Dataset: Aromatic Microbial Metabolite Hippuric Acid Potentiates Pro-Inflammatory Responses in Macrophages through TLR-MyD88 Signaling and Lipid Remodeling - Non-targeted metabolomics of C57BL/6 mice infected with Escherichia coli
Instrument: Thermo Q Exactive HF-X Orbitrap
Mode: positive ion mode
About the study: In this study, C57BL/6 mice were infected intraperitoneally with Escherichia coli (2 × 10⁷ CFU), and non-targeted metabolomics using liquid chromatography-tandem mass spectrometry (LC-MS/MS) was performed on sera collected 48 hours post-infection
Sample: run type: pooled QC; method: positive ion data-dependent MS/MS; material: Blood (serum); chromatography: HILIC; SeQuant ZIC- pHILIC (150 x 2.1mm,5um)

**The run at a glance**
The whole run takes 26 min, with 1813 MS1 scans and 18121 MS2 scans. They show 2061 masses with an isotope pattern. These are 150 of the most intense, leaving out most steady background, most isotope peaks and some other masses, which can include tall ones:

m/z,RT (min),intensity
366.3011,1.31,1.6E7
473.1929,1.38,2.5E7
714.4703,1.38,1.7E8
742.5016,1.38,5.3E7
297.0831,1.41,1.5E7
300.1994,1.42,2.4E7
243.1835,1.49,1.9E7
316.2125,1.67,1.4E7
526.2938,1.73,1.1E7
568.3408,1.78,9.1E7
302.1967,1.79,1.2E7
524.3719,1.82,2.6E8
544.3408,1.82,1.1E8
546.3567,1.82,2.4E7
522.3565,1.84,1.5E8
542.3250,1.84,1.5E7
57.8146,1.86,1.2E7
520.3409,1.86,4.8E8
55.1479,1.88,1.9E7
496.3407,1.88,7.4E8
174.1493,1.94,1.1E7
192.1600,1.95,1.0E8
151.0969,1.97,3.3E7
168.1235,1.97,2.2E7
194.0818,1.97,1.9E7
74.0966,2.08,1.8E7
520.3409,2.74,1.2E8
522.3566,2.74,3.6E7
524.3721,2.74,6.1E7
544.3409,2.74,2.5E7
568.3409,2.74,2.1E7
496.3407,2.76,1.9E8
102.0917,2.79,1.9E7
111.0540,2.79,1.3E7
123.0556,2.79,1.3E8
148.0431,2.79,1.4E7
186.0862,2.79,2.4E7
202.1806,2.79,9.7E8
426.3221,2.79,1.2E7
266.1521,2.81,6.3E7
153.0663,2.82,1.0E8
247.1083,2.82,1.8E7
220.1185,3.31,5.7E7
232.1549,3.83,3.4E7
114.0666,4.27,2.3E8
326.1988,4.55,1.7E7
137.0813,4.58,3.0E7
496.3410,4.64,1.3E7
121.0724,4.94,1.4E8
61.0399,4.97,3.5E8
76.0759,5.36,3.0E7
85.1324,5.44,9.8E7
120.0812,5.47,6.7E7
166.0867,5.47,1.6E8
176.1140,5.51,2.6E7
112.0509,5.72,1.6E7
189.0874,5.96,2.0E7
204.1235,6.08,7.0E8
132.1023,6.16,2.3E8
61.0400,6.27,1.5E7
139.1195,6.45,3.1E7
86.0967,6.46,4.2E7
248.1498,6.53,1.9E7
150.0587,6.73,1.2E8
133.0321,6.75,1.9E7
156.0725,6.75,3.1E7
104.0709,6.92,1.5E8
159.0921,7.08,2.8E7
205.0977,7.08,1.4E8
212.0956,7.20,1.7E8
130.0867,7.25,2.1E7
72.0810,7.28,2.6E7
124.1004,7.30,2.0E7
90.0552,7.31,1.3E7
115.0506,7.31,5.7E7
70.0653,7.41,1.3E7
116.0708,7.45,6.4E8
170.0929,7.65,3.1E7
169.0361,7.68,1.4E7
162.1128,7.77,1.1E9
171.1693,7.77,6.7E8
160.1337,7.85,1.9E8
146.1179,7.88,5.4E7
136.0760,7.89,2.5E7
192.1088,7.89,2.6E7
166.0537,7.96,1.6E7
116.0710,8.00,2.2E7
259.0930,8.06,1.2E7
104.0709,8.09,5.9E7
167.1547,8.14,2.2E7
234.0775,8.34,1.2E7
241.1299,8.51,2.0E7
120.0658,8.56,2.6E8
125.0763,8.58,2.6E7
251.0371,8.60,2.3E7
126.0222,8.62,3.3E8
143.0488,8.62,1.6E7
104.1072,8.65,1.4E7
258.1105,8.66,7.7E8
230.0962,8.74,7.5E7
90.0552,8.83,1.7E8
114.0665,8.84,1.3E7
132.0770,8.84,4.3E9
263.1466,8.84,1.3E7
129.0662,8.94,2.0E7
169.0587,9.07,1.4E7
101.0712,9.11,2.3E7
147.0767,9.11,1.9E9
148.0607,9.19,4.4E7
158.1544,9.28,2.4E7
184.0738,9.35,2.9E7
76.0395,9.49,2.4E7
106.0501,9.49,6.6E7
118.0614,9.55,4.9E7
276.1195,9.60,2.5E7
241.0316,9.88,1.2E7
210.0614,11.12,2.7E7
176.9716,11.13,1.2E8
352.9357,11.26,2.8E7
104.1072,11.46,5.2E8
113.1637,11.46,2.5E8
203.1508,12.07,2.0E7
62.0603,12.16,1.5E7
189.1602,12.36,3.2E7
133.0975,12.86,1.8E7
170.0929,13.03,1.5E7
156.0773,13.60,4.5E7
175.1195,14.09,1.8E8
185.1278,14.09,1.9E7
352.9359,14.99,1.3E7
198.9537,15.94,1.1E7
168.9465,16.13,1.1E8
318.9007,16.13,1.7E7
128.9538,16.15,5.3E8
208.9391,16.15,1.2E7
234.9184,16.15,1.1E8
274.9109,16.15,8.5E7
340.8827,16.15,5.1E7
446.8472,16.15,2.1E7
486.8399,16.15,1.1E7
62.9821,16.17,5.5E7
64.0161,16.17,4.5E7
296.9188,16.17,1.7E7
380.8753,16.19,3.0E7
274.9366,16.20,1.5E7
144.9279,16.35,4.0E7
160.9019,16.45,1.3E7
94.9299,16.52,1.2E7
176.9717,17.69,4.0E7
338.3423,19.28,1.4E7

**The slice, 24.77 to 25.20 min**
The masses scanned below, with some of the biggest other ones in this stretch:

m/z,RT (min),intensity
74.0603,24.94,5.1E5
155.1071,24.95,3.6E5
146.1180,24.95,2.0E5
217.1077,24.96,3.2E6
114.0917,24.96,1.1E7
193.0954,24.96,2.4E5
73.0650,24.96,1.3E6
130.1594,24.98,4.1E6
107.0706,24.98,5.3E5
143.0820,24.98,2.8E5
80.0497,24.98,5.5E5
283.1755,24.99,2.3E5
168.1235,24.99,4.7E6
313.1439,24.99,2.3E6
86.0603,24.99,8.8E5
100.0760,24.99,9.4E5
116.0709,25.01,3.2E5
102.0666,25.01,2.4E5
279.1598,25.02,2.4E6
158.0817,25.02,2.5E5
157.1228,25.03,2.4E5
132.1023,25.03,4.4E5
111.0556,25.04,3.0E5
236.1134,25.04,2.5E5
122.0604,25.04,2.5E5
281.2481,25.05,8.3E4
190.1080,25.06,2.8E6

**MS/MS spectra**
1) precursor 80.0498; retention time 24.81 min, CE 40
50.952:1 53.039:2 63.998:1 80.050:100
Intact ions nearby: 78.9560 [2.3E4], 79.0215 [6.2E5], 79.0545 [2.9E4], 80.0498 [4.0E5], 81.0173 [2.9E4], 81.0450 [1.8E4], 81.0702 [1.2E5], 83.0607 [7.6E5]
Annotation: Ion formula probably C5H6N+.
Peak formulas, by exact mass:
m/z 53.039 C4H5+
m/z 80.050 C5H6N+ (precursor)

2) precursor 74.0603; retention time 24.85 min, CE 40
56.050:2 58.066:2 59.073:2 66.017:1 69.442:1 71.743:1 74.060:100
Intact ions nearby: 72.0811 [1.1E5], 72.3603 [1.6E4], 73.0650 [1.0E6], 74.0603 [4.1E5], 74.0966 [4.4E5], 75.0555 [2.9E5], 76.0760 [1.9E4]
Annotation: Likely formula C3H7NO ([M+H]+, ion C3H8NO+). The spectrum may be mixed.

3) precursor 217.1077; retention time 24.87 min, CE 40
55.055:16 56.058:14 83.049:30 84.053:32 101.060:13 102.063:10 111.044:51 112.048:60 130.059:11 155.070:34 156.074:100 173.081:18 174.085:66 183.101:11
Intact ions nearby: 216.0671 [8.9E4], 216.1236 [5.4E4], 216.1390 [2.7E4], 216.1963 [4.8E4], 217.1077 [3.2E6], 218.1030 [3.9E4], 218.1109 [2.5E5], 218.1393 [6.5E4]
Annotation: Ion formula probably C10H17O5+. Another ion of the same compound would help confirm this. Much of the strong signal is not assigned to this ion.

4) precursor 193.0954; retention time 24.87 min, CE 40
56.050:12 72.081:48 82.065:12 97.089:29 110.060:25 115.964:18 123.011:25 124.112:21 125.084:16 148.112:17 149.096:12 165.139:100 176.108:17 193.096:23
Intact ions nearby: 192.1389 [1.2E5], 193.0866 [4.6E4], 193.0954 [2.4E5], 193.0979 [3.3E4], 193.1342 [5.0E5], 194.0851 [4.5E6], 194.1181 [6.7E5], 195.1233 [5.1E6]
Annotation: Composition C8H14N2NaO2+; not identified further. Another ion of the same compound would help confirm this. The spectrum may be mixed.

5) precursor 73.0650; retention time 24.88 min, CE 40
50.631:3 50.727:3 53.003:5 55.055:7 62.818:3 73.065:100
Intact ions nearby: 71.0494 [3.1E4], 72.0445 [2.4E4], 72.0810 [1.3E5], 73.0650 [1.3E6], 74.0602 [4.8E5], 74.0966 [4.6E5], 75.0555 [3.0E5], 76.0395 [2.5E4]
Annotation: Likely formula C4H8O ([M+H]+, ion C4H9O+).

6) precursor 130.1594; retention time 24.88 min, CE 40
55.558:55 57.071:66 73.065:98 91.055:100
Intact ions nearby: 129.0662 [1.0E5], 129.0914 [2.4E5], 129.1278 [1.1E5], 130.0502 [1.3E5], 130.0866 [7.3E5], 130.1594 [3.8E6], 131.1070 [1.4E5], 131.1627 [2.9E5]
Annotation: Ion formula probably C8H20N+. Much of the strong signal is not assigned to this ion.

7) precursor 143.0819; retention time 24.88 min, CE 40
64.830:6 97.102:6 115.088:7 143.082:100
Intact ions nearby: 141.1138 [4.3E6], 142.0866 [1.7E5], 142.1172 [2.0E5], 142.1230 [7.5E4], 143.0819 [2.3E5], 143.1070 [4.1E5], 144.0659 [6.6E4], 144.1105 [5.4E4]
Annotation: Composition C6H11N2O2+; not identified further. The spectrum may be mixed.

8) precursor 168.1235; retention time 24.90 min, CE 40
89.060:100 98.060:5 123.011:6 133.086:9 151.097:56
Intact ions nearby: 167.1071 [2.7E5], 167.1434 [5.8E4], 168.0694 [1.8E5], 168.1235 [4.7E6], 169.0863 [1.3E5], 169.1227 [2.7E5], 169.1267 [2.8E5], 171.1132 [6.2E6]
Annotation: Tentatively Triethylene glycol, OCCOCCOCCO or a related isomer (C6H14O4, [M+NH4]+).
Peak formulas, by exact mass:
m/z 89.060 C4H9O2+
m/z 133.086 C6H13O3+
m/z 151.097 C6H15O4+
Ranked candidates for C6H14O4 [M+NH4]+:
0.49 Triethylene glycol, OCCOCCOCCO
0.51 something else

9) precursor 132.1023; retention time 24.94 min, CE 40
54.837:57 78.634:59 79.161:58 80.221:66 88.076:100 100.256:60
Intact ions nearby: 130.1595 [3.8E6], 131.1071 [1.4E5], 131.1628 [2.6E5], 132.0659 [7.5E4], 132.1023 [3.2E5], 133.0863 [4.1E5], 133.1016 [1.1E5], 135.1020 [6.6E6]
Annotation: Composition C6H14NO2+; not identified further. A better scan would help confirm this. Much of the strong signal is not assigned to this ion.

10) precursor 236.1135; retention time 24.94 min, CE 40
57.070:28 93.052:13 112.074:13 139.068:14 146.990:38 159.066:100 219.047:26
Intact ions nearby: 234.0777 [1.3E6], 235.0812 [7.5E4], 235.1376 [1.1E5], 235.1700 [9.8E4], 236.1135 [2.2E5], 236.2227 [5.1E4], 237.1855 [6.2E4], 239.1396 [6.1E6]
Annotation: Tentatively triacetin, CC(=O)OCC(COC(C)=O)OC(C)=O or a related isomer (C9H14O6, [M+NH4]+).
Peak formulas, by exact mass:
m/z 57.070 C4H9+
m/z 159.066 C7H11O4+
Ranked candidates for C9H14O6 [M+NH4]+:
0.34 triacetin, CC(=O)OCC(COC(C)=O)OC(C)=O
0.11 1,1-diacetyloxypropan-2-yl acetate, CC(=O)OC(C)C(OC(C)=O)OC(C)=O
0.55 something else

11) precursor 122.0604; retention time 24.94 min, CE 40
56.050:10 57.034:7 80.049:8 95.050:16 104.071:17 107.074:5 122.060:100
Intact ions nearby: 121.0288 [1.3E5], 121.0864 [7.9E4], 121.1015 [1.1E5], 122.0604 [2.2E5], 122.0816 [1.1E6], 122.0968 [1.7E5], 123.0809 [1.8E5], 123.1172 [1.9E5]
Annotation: Likely formula C7H7NO ([M+H]+, ion C7H8NO+). The spectrum may be mixed.
Peak formulas, by exact mass:
m/z 56.050 C3H6N+
m/z 57.034 C3H5O+
m/z 80.049 C5H6N+
m/z 95.050 C6H7O+
m/z 122.060 C7H8NO+ (precursor)
Ranked candidates:
0.19 Benzamide, NC(=O)c1ccccc1 as [M+H]+
0.06 4-[amino(hydroxy)methyl]phenol, NC(O)c1ccc(O)cc1 as [M+H-H2O]+
0.75 something else

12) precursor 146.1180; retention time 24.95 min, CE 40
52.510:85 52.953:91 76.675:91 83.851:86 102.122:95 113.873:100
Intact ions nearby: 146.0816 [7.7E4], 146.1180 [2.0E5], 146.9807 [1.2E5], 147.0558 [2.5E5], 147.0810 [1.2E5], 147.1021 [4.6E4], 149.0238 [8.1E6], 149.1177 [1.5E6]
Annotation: Composition C7H16NO2+; not identified further. Much of the strong signal is not assigned to this ion.

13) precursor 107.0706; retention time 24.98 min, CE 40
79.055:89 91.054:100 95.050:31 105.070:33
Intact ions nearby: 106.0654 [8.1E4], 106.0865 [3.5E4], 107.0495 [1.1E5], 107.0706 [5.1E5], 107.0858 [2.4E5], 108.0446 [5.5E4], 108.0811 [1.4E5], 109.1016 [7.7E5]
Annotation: Ion formula probably C4H11O3+. A better scan would help confirm this.

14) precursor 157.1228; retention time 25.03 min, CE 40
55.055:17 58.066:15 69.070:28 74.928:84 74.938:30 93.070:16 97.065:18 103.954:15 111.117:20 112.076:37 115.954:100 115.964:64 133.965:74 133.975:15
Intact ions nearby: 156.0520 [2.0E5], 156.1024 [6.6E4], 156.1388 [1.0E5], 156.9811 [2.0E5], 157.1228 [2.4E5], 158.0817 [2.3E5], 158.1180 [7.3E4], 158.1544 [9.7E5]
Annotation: Composition C9H17O2+; not identified further. May be an in-source fragment. Much of the strong signal is not assigned to this ion. The spectrum may be mixed.

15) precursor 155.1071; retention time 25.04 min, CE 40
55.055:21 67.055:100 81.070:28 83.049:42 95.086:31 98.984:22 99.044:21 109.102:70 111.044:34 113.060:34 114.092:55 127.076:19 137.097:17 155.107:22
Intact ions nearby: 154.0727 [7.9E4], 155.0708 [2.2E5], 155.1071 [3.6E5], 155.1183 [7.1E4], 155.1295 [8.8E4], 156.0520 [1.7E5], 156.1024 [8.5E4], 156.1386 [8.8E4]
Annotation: Likely formula C9H14O2 ([M+H]+, ion C9H15O2+). The spectrum may be mixed.
Peak formulas, by exact mass:
m/z 55.055 C4H7+
m/z 67.055 C5H7+
m/z 81.070 C6H9+
m/z 83.049 C5H7O+
m/z 95.086 C7H11+
m/z 99.044 C5H7O2+
m/z 109.102 C8H13+
m/z 111.044 C6H7O2+
m/z 113.060 C6H9O2+
m/z 127.076 C7H11O2+
m/z 137.097 C9H13O+
m/z 155.107 C9H15O2+ (precursor)

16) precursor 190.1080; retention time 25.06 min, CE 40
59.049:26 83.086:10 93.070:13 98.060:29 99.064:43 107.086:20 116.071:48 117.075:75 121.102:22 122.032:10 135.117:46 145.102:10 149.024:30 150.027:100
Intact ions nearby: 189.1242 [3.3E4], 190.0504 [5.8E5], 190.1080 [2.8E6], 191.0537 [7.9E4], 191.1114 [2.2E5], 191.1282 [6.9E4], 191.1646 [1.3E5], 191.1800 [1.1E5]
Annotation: Ion formula probably C8H16NO4+. Much of the strong signal is not assigned to this ion.

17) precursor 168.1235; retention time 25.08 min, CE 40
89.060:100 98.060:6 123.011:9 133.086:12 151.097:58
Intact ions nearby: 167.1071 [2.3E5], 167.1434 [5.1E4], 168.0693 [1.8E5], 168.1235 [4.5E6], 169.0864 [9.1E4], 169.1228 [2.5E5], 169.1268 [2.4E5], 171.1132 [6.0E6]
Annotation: Tentatively Triethylene glycol, OCCOCCOCCO or a related isomer (C6H14O4, [M+NH4]+).
Peak formulas, by exact mass:
m/z 89.060 C4H9O2+
m/z 133.086 C6H13O3+
m/z 151.097 C6H15O4+
Ranked candidates for C6H14O4 [M+NH4]+:
0.49 Triethylene glycol, OCCOCCOCCO
0.51 something else

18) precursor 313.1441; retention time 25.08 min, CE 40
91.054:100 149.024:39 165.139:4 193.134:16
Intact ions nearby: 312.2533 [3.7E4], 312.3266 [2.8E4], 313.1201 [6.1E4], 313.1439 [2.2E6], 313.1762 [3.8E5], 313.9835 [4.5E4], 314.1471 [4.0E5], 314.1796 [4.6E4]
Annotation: Small ions: 91.054 C7H7+. Possible markers: 91.054 (benzyl or tropylium). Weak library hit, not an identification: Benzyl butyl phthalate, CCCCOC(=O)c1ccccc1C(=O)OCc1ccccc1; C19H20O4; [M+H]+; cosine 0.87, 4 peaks.

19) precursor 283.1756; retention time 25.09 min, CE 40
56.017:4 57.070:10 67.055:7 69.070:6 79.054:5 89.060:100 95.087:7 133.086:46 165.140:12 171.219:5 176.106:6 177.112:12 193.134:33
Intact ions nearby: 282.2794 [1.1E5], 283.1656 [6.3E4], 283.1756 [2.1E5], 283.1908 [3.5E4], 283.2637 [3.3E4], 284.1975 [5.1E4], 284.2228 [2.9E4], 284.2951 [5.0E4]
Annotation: [M+H]+ of C12H26O7; probably Hexaethylene glycol, OCCOCCOCCOCCOCCOCCO or a near isomer.
Peak formulas, by exact mass:
m/z 57.070 C4H9+
m/z 67.055 C5H7+
m/z 69.070 C5H9+
m/z 79.054 C6H7+
m/z 89.060 C4H9O2+
m/z 95.087 C7H11+
m/z 133.086 C6H13O3+
m/z 177.112 C8H17O4+
Ranked candidates for C12H26O7 [M+H]+:
0.44 Hexaethylene glycol, OCCOCCOCCOCCOCCOCCO
0.56 something else

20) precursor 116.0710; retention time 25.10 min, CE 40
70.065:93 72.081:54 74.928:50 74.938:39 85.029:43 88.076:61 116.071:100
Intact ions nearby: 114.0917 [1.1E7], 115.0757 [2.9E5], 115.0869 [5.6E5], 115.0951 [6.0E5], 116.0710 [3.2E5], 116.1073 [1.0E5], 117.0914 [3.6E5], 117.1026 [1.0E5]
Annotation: Composition C5H10NO2+; not identified further.
Peak formulas, by exact mass:
m/z 70.065 C4H8N+
m/z 72.081 C4H10N+
m/z 85.029 C4H5O2+
m/z 88.076 C4H10NO+
m/z 116.071 C5H10NO2+ (precursor)
Ranked candidates for C5H11NO3 [M+H-H2O]+:
0.20 NC(CCCO)C(=O)O
0.03 N-Lactoyl ethanolamine, CC(O)C(=O)NCCO
0.77 something else

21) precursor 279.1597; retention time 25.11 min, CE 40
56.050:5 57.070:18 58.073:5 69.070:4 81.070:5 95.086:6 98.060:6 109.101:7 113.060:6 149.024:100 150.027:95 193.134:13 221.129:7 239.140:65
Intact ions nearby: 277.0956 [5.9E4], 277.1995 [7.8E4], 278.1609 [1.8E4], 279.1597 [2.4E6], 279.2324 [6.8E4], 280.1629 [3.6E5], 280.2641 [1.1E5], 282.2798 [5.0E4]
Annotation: Likely formula C16H22O4 ([M+H]+, ion C16H23O4+). Much of the strong signal is not assigned to this ion.

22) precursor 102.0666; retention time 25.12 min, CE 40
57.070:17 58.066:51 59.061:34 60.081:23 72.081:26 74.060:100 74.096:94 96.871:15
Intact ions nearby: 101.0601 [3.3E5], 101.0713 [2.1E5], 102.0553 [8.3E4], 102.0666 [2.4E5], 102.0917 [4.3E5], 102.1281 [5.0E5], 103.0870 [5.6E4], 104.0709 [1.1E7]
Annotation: Likely formula C3H7N3O ([M+H]+, ion C3H8N3O+). The spectrum may be mixed.

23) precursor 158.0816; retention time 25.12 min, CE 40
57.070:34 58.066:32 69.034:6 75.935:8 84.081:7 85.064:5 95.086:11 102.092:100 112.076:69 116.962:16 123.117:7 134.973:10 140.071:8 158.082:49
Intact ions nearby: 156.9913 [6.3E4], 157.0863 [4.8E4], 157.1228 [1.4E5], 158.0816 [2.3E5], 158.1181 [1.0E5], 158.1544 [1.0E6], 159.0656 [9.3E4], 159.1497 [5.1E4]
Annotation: Likely formula C7H11NO3 ([M+H]+, ion C7H12NO3+). The spectrum may be mixed.
Peak formulas, by exact mass:
m/z 57.070 C4H9+
m/z 58.066 C3H8N+
m/z 69.034 C4H5O+
m/z 84.081 C5H10N+
m/z 85.064 C5H9O+
m/z 102.092 C5H12NO+
m/z 112.076 C6H10NO+
m/z 140.071 C7H10NO2+
m/z 158.082 C7H12NO3+ (precursor)

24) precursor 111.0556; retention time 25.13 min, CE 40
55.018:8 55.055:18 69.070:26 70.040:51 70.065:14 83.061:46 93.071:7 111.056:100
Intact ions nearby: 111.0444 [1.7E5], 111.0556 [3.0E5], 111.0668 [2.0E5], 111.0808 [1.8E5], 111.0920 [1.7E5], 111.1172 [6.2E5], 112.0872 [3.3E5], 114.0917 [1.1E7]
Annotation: Likely formula C5H6N2O ([M+H]+, ion C5H7N2O+). The spectrum may be mixed.

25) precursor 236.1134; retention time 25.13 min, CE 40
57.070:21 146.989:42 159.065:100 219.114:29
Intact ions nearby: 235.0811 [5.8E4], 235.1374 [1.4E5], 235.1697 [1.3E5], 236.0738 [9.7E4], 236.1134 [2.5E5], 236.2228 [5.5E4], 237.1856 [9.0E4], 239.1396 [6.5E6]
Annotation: Tentatively triacetin, CC(=O)OCC(COC(C)=O)OC(C)=O or a related isomer (C9H14O6, [M+NH4]+).
Peak formulas, by exact mass:
m/z 57.070 C4H9+
m/z 159.065 C7H11O4+
Ranked candidates for C9H14O6 [M+NH4]+:
0.41 triacetin, CC(=O)OCC(COC(C)=O)OC(C)=O
0.59 something else

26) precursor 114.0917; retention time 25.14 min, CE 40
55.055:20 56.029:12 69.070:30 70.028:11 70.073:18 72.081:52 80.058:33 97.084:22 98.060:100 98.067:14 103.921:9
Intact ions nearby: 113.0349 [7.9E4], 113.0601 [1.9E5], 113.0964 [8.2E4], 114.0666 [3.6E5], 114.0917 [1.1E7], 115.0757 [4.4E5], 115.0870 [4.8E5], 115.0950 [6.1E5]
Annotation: Likely formula C6H11NO ([M+H]+, ion C6H12NO+).
Peak formulas, by exact mass:
m/z 55.055 C4H7+
m/z 69.070 C5H9+
m/z 70.028 C3H4NO+
m/z 72.081 C4H10N+
m/z 98.060 C5H8NO+
Ranked candidates:
0.28 Caprolactam, OC1=NCCCCC1 as [M+H]+
0.07 beta-Homovaline, CC(C)C(N)CC(=O)O as [M+H-H2O]+
0.65 something else

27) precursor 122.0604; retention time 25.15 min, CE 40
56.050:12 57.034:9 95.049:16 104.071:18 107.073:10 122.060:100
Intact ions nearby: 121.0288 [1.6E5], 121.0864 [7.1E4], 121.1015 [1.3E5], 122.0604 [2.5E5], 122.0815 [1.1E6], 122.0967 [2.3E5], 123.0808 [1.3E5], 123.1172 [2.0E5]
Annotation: Likely formula C7H7NO ([M+H]+, ion C7H8NO+). The spectrum may be mixed.
Peak formulas, by exact mass:
m/z 56.050 C3H6N+
m/z 57.034 C3H5O+
m/z 95.049 C6H7O+
m/z 122.060 C7H8NO+ (precursor)
Ranked candidates:
0.19 Benzamide, NC(=O)c1ccccc1 as [M+H]+
0.06 4-[amino(hydroxy)methyl]phenol, NC(O)c1ccc(O)cc1 as [M+H-H2O]+
0.75 something else

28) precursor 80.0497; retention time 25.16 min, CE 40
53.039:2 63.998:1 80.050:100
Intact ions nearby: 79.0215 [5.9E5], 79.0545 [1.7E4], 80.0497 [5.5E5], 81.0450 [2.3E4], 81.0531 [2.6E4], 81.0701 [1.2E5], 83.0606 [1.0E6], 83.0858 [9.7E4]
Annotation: Composition C5H6N+; not identified further.
Peak formulas, by exact mass:
m/z 53.039 C4H5+
m/z 80.050 C5H6N+ (precursor)

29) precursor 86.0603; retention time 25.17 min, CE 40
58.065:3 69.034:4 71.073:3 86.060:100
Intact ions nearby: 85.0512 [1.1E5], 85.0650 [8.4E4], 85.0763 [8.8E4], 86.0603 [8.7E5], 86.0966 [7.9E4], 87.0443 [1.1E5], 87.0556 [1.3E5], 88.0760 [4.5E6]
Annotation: Likely formula C4H7NO ([M+H]+, ion C4H8NO+).
Peak formulas, by exact mass:
m/z 58.065 C3H8N+
m/z 69.034 C4H5O+
m/z 86.060 C4H8NO+ (precursor)

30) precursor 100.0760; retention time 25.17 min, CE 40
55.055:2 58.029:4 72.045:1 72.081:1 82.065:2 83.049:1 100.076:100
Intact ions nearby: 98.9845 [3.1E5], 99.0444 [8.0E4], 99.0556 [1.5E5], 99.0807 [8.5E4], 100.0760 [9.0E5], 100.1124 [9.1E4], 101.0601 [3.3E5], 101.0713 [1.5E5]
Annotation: Composition C5H10NO+; not identified further.
Peak formulas, by exact mass:
m/z 55.055 C4H7+
m/z 58.029 C2H4NO+
m/z 72.045 C3H6NO+
m/z 72.081 C4H10N+
m/z 82.065 C5H8N+
m/z 83.049 C5H7O+
m/z 100.076 C5H10NO+ (precursor)

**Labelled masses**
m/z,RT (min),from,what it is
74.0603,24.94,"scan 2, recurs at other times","probably C3H7NO [M+H]+ (the spectrum may be mixed) (perhaps background, or a peak's tail)"
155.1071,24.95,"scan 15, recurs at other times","probably C9H14O2 [M+H]+ (the spectrum may be mixed) (perhaps background, or a peak's tail)"
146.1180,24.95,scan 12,probably C7H16NO2+ (the spectrum may be mixed)
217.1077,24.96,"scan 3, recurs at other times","tentatively C10H17O5+ (the spectrum may be mixed) (perhaps background, or a peak's tail)"
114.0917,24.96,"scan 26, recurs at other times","probably C6H11NO [M+H]+ (perhaps background, or a peak's tail)"
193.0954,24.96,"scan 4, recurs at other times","probably C8H14N2NaO2+ (the spectrum may be mixed) (perhaps background, or a peak's tail)"
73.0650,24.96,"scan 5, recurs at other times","probably C4H8O [M+H]+ (perhaps background, or a peak's tail)"
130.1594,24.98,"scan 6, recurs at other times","tentatively C8H20N+ (the spectrum may be mixed) (perhaps background, or a peak's tail)"
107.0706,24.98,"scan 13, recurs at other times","tentatively C4H11O3+ (perhaps background, or a peak's tail)"
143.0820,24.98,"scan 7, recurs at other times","probably C6H11N2O2+ (the spectrum may be mixed) (perhaps background, or a peak's tail)"
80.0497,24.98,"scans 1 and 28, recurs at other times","tentatively C5H6N+ (perhaps background, or a peak's tail)"
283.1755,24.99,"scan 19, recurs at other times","likely Hexaethylene glycol or an isomer, C12H26O7 [M+H]+, usually a lab contaminant (perhaps background, or a peak's tail)"
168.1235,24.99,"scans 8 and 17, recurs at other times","tentatively Triethylene glycol or an isomer, C6H14O4 [M+NH4]+, usually a lab contaminant (perhaps background, or a peak's tail)"
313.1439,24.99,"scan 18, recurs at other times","no label (perhaps background, or a peak's tail)"
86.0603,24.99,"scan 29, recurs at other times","probably C4H7NO [M+H]+ (perhaps background, or a peak's tail)"
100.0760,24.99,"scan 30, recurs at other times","C5H10NO+ (perhaps background, or a peak's tail)"
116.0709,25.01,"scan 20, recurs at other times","C5H10NO2+ (perhaps background, or a peak's tail)"
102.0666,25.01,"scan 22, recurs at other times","probably C3H7N3O [M+H]+ (the spectrum may be mixed) (perhaps background, or a peak's tail)"
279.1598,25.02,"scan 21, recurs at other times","probably C16H22O4 [M+H]+ (the spectrum may be mixed) (perhaps background, or a peak's tail)"
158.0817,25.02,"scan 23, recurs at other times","probably C7H11NO3 [M+H]+ (the spectrum may be mixed) (perhaps background, or a peak's tail)"
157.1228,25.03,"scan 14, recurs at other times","probably C9H17O2+ (the spectrum may be mixed) (perhaps background, or a peak's tail)"
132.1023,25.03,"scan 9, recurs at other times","probably C6H14NO2+ (the spectrum may be mixed) (perhaps background, or a peak's tail)"
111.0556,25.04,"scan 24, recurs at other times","probably C5H6N2O [M+H]+ (the spectrum may be mixed) (perhaps background, or a peak's tail)"
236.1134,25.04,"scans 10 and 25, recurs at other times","tentatively triacetin or an isomer, C9H14O6 [M+NH4]+ (perhaps background, or a peak's tail)"
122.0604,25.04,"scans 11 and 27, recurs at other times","probably C7H7NO [M+H]+ (the spectrum may be mixed) (perhaps background, or a peak's tail)"
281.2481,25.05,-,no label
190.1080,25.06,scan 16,tentatively C8H16NO4+ (the spectrum may be mixed)